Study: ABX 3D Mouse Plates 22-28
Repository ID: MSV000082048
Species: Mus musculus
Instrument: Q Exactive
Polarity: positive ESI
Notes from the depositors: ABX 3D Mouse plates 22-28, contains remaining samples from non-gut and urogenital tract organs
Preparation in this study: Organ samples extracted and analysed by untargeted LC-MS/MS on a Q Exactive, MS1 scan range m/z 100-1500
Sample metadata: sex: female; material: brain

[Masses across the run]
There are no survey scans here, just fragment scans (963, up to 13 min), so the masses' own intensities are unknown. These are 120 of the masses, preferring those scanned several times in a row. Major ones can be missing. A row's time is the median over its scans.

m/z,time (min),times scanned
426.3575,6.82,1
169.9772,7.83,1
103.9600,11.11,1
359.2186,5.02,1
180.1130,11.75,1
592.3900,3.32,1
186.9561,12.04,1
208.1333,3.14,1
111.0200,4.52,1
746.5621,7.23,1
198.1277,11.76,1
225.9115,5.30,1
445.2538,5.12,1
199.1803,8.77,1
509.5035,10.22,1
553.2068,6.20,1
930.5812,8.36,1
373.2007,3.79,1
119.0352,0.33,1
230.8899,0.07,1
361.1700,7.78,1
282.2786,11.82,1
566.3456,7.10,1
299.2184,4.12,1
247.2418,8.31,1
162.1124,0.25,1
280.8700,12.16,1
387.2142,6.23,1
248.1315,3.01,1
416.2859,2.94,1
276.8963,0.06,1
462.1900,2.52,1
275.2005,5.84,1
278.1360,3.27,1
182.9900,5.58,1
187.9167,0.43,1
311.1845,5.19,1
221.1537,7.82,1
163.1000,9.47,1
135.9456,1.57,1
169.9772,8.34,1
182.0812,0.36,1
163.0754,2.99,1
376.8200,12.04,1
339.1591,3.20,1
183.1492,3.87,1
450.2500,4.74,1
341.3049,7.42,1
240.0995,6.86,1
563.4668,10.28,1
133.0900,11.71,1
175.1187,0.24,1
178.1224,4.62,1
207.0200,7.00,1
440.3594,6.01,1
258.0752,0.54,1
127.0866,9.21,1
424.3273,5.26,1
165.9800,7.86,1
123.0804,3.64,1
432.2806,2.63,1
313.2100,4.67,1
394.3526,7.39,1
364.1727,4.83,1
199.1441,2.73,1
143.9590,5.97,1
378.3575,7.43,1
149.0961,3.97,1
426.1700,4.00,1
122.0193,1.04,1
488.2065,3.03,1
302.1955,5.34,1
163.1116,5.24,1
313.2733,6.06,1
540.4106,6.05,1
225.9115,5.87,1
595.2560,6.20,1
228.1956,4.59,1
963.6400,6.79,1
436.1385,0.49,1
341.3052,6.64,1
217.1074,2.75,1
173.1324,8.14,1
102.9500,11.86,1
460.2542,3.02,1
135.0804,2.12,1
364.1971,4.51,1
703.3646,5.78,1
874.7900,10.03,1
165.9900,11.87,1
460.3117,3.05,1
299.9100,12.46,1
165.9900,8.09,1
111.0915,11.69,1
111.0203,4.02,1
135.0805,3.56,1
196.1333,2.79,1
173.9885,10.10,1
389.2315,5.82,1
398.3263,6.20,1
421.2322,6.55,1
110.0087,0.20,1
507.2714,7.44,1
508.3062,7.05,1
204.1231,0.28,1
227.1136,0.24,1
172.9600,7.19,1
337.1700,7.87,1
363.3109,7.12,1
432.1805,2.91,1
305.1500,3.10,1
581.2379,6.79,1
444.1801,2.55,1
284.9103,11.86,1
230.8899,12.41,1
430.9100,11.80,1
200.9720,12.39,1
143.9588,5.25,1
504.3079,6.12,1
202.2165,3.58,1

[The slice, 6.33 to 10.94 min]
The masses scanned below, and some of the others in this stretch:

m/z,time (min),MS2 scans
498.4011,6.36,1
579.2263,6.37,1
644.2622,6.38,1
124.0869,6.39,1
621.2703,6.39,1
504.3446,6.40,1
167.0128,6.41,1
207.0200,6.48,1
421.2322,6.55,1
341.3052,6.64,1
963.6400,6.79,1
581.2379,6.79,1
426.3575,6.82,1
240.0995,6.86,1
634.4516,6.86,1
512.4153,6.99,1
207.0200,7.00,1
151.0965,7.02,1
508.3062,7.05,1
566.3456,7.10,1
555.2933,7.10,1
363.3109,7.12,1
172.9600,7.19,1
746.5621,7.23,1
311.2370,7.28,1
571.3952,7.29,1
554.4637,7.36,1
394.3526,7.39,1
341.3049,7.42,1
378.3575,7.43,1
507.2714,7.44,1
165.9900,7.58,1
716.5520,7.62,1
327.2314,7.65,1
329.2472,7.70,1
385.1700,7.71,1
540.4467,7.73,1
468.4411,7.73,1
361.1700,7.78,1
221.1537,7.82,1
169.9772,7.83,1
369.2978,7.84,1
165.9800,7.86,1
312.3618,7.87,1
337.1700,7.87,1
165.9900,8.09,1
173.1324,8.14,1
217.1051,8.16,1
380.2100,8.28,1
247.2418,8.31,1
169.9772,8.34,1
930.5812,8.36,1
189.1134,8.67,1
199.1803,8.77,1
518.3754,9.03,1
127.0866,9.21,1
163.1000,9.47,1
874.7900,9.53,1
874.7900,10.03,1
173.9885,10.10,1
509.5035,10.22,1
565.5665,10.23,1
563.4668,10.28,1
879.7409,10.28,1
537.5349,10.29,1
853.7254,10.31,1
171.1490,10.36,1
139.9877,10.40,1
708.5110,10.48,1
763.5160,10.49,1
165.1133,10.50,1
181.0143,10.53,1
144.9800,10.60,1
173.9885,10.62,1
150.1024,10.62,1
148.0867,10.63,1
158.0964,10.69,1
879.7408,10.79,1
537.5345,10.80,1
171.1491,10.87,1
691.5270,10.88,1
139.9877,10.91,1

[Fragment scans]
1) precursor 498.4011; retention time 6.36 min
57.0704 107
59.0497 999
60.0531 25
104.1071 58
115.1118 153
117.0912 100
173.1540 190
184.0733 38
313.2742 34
C25H56NO8+; most likely C25H52O8 as [M+NH4]+. No structure assigned. A better scan would help confirm this.
Annotated peaks: 173.1540: C10H21O2+ | 117.0912: C6H13O2+ | 115.1118: C7H15O+ | 59.0497: C3H7O+ | 57.0704: C4H9+
Ranked candidates for C25H52O8 [M+NH4]+: CCCCOCC(C)OCC(C)OCC(C)OCC(C)OCC(C)OCC(C)OCC(C)O 0.21 | CCCCOC(C)COC(C)COC(C)COC(C)COC(C)COC(C)COC(C)CO 0.06 | not listed 0.73

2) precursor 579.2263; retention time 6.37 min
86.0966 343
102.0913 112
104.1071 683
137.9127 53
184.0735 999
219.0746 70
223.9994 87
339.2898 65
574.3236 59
Fragments with one fitting formula: 104.1071 C5H14NO+, 102.0913 C5H12NO+, 86.0966 C5H12N+. Formula: undetermined. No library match.

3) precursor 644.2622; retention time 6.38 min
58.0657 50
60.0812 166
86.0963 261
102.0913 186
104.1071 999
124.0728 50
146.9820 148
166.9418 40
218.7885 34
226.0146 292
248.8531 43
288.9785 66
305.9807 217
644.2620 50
Fragments with one fitting formula: 104.1071 C5H14NO+, 102.0913 C5H12NO+, 86.0963 C5H12N+, 60.0812 C3H10N+. Formula: undetermined. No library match.

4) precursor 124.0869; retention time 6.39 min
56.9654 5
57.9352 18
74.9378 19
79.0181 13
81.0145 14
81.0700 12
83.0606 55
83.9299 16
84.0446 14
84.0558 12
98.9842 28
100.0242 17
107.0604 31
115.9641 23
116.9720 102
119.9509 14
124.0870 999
Composition C6H10N3+; not identified further.

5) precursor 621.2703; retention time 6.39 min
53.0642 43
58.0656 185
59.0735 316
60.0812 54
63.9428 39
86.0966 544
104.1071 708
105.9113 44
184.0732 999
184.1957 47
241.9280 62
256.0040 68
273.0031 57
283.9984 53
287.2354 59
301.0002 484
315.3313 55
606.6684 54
Fragments with one fitting formula: 104.1071 C5H14NO+, 86.0966 C5H12N+, 60.0812 C3H10N+, 58.0656 C3H8N+. Formula: undetermined. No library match.

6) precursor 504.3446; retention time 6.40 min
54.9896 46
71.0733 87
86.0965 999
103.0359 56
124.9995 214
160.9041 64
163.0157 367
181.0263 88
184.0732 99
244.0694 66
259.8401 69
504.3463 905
Tentative composition C26H51NO6P+.
Annotated peaks: 504.3463: C26H51NO6P+ (precursor) | 184.0732: C5H15NO4P+ | 181.0263: C5H10O5P+ | 163.0157: C5H8O4P+ | 124.9995: C2H6O4P+ | 86.0965: C5H12N+

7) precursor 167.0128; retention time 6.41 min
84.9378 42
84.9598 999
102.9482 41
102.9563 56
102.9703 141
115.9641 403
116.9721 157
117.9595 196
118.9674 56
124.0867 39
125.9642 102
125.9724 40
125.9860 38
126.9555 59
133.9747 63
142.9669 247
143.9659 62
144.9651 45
Likely inorganic or metal-containing ion.

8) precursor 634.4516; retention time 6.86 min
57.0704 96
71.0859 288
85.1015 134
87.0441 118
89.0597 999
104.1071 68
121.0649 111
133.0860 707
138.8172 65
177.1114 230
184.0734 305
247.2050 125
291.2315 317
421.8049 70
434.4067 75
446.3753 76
Precursor ion composition C33H64NO10+; no structure assigned.
Annotated peaks: 291.2315: C19H31O2+ | 247.2050: C17H27O+ | 177.1114: C8H17O4+ | 133.0860: C6H13O3+ | 121.0649: C8H9O+ | 89.0597: C4H9O2+ | 87.0441: C4H7O2+ | 85.1015: C6H13+ | 71.0859: C5H11+ | 57.0704: C4H9+

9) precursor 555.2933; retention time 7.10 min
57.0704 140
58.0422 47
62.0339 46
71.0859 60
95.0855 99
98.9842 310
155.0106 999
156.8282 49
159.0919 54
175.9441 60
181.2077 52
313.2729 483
A weak lead: LPI 16:0, C25H49O12P, [M+H-H2O]+.
Annotated peaks: 313.2729: C19H37O3+ | 155.0106: C3H8O5P+ | 98.9842: H4O4P+ | 95.0855: C7H11+ | 71.0859: C5H11+ | 57.0704: C4H9+

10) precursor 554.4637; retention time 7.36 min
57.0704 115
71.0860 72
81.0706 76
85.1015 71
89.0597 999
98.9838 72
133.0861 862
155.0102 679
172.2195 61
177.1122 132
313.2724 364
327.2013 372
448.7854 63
C29H64NO8+; most likely C29H60O8 as [M+NH4]+. No structure assigned.
Annotated peaks: 327.2013: C14H31O8+ | 85.1015: C6H13+ | 81.0706: C6H9+ | 71.0860: C5H11+ | 57.0704: C4H9+
Ranked candidates for C29H60O8 [M+NH4]+: CCCCCCCCCCCCCCCOCCOCCOCCOCCOCCOCCOCCO 0.24 | CCCCCCCCCCCCCC(C)OCCOCCOCCOCCOCCOCCOCCO (in silico) 0.06 | not listed 0.70

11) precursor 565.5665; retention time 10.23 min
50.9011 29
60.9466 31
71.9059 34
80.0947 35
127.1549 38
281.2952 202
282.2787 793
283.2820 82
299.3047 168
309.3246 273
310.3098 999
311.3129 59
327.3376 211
[M+H]+ of C36H72N2O2; probably N-[2-(hexadecanoylamino)ethyl]octadecanamide, CCCCCCCCCCCCCCCCCC(=O)NCCNC(=O)CCCCCCCCCCCCCCC or a near isomer.
Annotated peaks: 327.3376: C20H43N2O+ | 310.3098: C20H40NO+ | 299.3047: C18H39N2O+ | 282.2787: C18H36NO+ | 281.2952: C18H37N2+

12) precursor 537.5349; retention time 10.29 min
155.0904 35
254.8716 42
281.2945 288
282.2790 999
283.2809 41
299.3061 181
[M+H]+ of C34H68N2O2; a weak lead is N-[2-(hexadecanoylamino)ethyl]hexadecanamide, CCCCCCCCCCCCCCCC(=O)NCCNC(=O)CCCCCCCCCCCCCCC or something close to it.
Annotated peaks: 299.3061: C18H39N2O+ | 282.2790: C18H36NO+ | 281.2945: C18H37N2+

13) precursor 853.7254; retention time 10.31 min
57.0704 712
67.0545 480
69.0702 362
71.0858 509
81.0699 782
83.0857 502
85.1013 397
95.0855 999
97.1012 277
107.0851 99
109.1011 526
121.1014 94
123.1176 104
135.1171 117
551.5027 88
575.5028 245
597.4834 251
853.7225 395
C53H98NaO6+; most likely C53H98O6 as [M+Na]+. No structure assigned. Class: Glycerolipids.
Annotated peaks: 853.7225: C53H98NaO6+ (precursor) | 597.4834: C37H66NaO4+ | 135.1171: C10H15+ | 123.1176: C9H15+ | 121.1014: C9H13+ | 109.1011: C8H13+ | 107.0851: C8H11+ | 97.1012: C7H13+ | 95.0855: C7H11+ | 85.1013: C6H13+ | 83.0857: C6H11+ | 81.0699: C6H9+ | 71.0858: C5H11+ | 69.0702: C5H9+ | 67.0545: C5H7+ | 57.0704: C4H9+

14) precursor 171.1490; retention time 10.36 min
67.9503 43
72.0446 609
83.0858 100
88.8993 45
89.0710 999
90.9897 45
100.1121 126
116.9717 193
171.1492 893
Tentatively 3-Cyclohexyl-1,1-dimethylurea, CN(C)C(=O)NC1CCCCC1 (C9H18N2O, [M+H]+).
Annotated peaks: 171.1492: C9H19N2O+ (precursor) | 100.1121: C6H14N+ loss of C3H5NO | 89.0710: C3H9N2O+ loss of C6H10 | 83.0858: C6H11+ loss of C3H8N2O | 72.0446: C3H6NO+ loss of C6H13N
Ranked candidates for C9H18N2O [M+H]+: 3-Cyclohexyl-1,1-dimethylurea, CN(C)C(=O)NC1CCCCC1 0.57 | not listed 0.43

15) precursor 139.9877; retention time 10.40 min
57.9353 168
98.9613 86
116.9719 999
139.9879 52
Likely inorganic or metal-containing ion. A better scan would help confirm this.

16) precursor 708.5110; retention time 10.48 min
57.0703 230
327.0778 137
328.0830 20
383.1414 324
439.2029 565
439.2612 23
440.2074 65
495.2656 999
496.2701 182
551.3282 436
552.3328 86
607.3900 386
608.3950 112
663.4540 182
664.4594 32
Precursor loses C2H7N to 663.4540. Fragments with one fitting formula: 57.0703 C4H9+. Formula: undetermined. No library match.

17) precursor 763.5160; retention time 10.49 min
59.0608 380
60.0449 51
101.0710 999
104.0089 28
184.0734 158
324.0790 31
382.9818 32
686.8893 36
Fragments with one fitting formula: 101.0710 C4H9N2O+, 60.0449 C2H6NO+, 59.0608 C2H7N2+. Formula: undetermined. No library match.

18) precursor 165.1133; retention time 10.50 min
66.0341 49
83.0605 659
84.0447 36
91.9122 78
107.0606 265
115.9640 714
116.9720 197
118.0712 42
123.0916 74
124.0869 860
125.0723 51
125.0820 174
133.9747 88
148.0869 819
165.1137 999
Composition C8H13N4+; not identified further.
Annotated peaks: 165.1137: C8H13N4+ (precursor) | 148.0869: C8H10N3+ loss of NH3 | 125.0820: C5H9N4+ loss of C3H4 | 124.0869: C6H10N3+ loss of C2H3N | 123.0916: C7H11N2+ loss of CH2N2 | 107.0606: C6H7N2+ loss of C2H6N2 | 83.0605: C4H7N2+ loss of C4H6N2 | 66.0341: C4H4N+ loss of C4H9N3

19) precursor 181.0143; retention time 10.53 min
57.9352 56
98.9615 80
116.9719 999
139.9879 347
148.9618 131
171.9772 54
Likely inorganic or metal-containing ion.

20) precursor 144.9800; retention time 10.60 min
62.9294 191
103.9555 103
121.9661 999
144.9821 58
Likely inorganic or metal-containing ion. A better scan would help confirm this.

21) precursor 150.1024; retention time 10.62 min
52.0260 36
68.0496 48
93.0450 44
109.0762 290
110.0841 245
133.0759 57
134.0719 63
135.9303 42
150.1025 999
Composition C8H12N3+; not identified further.
Annotated peaks: 150.1025: C8H12N3+ (precursor) | 134.0719: C7H8N3+ loss of CH4 | 133.0759: C8H9N2+ loss of NH3 | 109.0762: C6H9N2+ loss of C2H3N | 93.0450: C5H5N2+ loss of C3H7N | 68.0496: C4H6N+ loss of C4H6N2

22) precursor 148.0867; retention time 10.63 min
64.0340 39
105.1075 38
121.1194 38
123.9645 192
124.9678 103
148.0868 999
Composition C8H10N3+; not identified further. A better scan would help confirm this.

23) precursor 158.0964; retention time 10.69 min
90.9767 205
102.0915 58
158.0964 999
Likely inorganic or metal-containing ion. A better scan would help confirm this.

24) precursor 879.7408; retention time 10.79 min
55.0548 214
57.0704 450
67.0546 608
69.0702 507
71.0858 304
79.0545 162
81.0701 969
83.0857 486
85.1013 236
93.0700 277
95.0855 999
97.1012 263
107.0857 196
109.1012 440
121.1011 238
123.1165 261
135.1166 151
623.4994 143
C55H100NaO6+; most likely C55H100O6 as [M+Na]+. No structure assigned.
Annotated peaks: 623.4994: C39H68NaO4+ | 135.1166: C10H15+ | 123.1165: C9H15+ | 121.1011: C9H13+ | 109.1012: C8H13+ | 107.0857: C8H11+ | 97.1012: C7H13+ | 95.0855: C7H11+ | 93.0700: C7H9+ | 85.1013: C6H13+ | 83.0857: C6H11+ | 81.0701: C6H9+ | 79.0545: C6H7+ | 71.0858: C5H11+ | 69.0702: C5H9+ | 67.0546: C5H7+ | 57.0704: C4H9+ | 55.0548: C4H7+

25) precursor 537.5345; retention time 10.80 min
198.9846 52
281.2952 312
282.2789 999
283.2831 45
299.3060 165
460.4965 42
[M+H]+ of C34H68N2O2; a weak lead is N-[2-(hexadecanoylamino)ethyl]hexadecanamide, CCCCCCCCCCCCCCCC(=O)NCCNC(=O)CCCCCCCCCCCCCCC or something close to it. Class: Fatty Acyls.
Annotated peaks: 299.3060: C18H39N2O+ | 282.2789: C18H36NO+ | 281.2952: C18H37N2+

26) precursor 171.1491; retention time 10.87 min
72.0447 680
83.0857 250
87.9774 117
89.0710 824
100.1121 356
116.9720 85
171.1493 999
C9H19N2O+; most likely C9H18N2O as [M+H]+. No structure assigned.
Annotated peaks: 171.1493: C9H19N2O+ (precursor) | 100.1121: C6H14N+ loss of C3H5NO | 89.0710: C3H9N2O+ loss of C6H10 | 83.0857: C6H11+ loss of C3H8N2O | 72.0447: C3H6NO+ loss of C6H13N

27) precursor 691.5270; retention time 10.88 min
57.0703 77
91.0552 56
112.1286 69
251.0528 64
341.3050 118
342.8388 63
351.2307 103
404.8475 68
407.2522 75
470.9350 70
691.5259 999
A weak lead: PA 35:0, C38H75O8P, [M+H]+.

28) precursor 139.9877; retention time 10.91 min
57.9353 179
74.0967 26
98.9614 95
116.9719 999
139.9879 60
Likely inorganic or metal-containing ion.

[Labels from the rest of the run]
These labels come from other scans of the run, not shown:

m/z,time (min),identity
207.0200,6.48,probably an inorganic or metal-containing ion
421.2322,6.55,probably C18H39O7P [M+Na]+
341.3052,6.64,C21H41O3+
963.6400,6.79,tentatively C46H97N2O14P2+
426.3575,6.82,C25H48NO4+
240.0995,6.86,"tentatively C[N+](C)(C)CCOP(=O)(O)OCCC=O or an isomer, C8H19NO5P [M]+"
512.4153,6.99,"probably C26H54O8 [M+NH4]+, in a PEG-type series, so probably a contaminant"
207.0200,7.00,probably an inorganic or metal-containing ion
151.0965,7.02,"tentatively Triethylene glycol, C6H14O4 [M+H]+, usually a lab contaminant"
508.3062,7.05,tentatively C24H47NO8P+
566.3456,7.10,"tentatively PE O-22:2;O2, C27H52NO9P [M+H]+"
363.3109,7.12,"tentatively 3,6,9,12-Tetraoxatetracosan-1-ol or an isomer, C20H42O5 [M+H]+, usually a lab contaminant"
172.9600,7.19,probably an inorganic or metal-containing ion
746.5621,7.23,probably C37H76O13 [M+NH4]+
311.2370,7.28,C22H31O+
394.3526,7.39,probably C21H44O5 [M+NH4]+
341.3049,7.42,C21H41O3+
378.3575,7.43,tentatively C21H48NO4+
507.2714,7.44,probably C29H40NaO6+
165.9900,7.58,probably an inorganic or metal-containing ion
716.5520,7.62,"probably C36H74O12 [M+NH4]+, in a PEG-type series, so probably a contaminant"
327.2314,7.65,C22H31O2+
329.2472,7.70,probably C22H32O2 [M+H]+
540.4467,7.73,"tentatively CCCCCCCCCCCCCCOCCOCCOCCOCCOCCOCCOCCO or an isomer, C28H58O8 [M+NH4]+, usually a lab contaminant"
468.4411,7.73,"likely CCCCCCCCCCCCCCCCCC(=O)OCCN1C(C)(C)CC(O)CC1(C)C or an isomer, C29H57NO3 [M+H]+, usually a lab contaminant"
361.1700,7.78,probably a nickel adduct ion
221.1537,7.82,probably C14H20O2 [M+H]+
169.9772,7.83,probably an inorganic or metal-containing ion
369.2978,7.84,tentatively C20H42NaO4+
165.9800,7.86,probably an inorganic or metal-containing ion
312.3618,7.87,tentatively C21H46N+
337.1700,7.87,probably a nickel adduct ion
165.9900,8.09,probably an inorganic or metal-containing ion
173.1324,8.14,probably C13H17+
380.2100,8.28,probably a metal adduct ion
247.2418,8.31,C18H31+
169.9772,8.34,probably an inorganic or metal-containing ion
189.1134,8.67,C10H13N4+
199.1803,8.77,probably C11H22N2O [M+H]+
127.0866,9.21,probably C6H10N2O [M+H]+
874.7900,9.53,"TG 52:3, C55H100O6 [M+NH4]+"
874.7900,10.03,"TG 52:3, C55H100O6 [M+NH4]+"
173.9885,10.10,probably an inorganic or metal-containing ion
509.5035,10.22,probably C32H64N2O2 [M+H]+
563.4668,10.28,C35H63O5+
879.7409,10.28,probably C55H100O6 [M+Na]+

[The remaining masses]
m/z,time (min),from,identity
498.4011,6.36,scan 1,probably C25H52O8 [M+NH4]+
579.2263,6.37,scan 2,not assigned
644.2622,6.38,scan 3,not assigned
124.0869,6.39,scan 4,probably C6H10N3+
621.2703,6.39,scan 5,not assigned
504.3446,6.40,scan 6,tentatively C26H51NO6P+
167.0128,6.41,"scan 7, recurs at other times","probably an inorganic or metal-containing ion (perhaps background, or a peak's tail)"
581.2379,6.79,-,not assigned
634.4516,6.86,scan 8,C33H64NO10+
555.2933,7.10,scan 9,"tentatively LPI 16:0, C25H49O12P [M+H-H2O]+"
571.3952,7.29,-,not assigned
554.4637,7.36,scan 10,probably C29H60O8 [M+NH4]+
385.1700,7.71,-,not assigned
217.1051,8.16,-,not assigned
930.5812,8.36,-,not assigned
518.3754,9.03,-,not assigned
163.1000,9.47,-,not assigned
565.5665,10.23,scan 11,"likely N-[2-(hexadecanoylamino)ethyl]octadecanamide or an isomer, C36H72N2O2 [M+H]+, usually a lab contaminant"
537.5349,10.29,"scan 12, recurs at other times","tentatively N-[2-(hexadecanoylamino)ethyl]hexadecanamide or an isomer, C34H68N2O2 [M+H]+, usually a lab contaminant (perhaps background, or a peak's tail)"
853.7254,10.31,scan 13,probably C53H98O6 [M+Na]+
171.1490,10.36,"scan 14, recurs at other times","tentatively 3-Cyclohexyl-1,1-dimethylurea, C9H18N2O [M+H]+ (perhaps background, or a peak's tail)"
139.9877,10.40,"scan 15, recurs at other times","probably an inorganic or metal-containing ion (perhaps background, or a peak's tail)"
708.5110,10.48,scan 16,not assigned
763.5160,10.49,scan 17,not assigned
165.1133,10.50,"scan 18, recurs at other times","C8H13N4+ (perhaps background, or a peak's tail)"
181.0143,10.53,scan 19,probably an inorganic or metal-containing ion
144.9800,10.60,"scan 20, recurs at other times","probably an inorganic or metal-containing ion (perhaps background, or a peak's tail)"
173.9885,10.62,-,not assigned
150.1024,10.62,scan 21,C8H12N3+
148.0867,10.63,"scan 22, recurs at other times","probably C8H10N3+ (perhaps background, or a peak's tail)"
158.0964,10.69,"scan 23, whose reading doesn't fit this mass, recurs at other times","not assigned (perhaps background, or a peak's tail)"
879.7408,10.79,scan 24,probably C55H100O6 [M+Na]+
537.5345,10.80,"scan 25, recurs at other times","tentatively N-[2-(hexadecanoylamino)ethyl]hexadecanamide or an isomer, C34H68N2O2 [M+H]+, usually a lab contaminant (perhaps background, or a peak's tail)"
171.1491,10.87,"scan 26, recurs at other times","probably C9H18N2O [M+H]+ (perhaps background, or a peak's tail)"
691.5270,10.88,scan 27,"tentatively PA 35:0, C38H75O8P [M+H]+"
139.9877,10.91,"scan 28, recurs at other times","probably an inorganic or metal-containing ion (perhaps background, or a peak's tail)"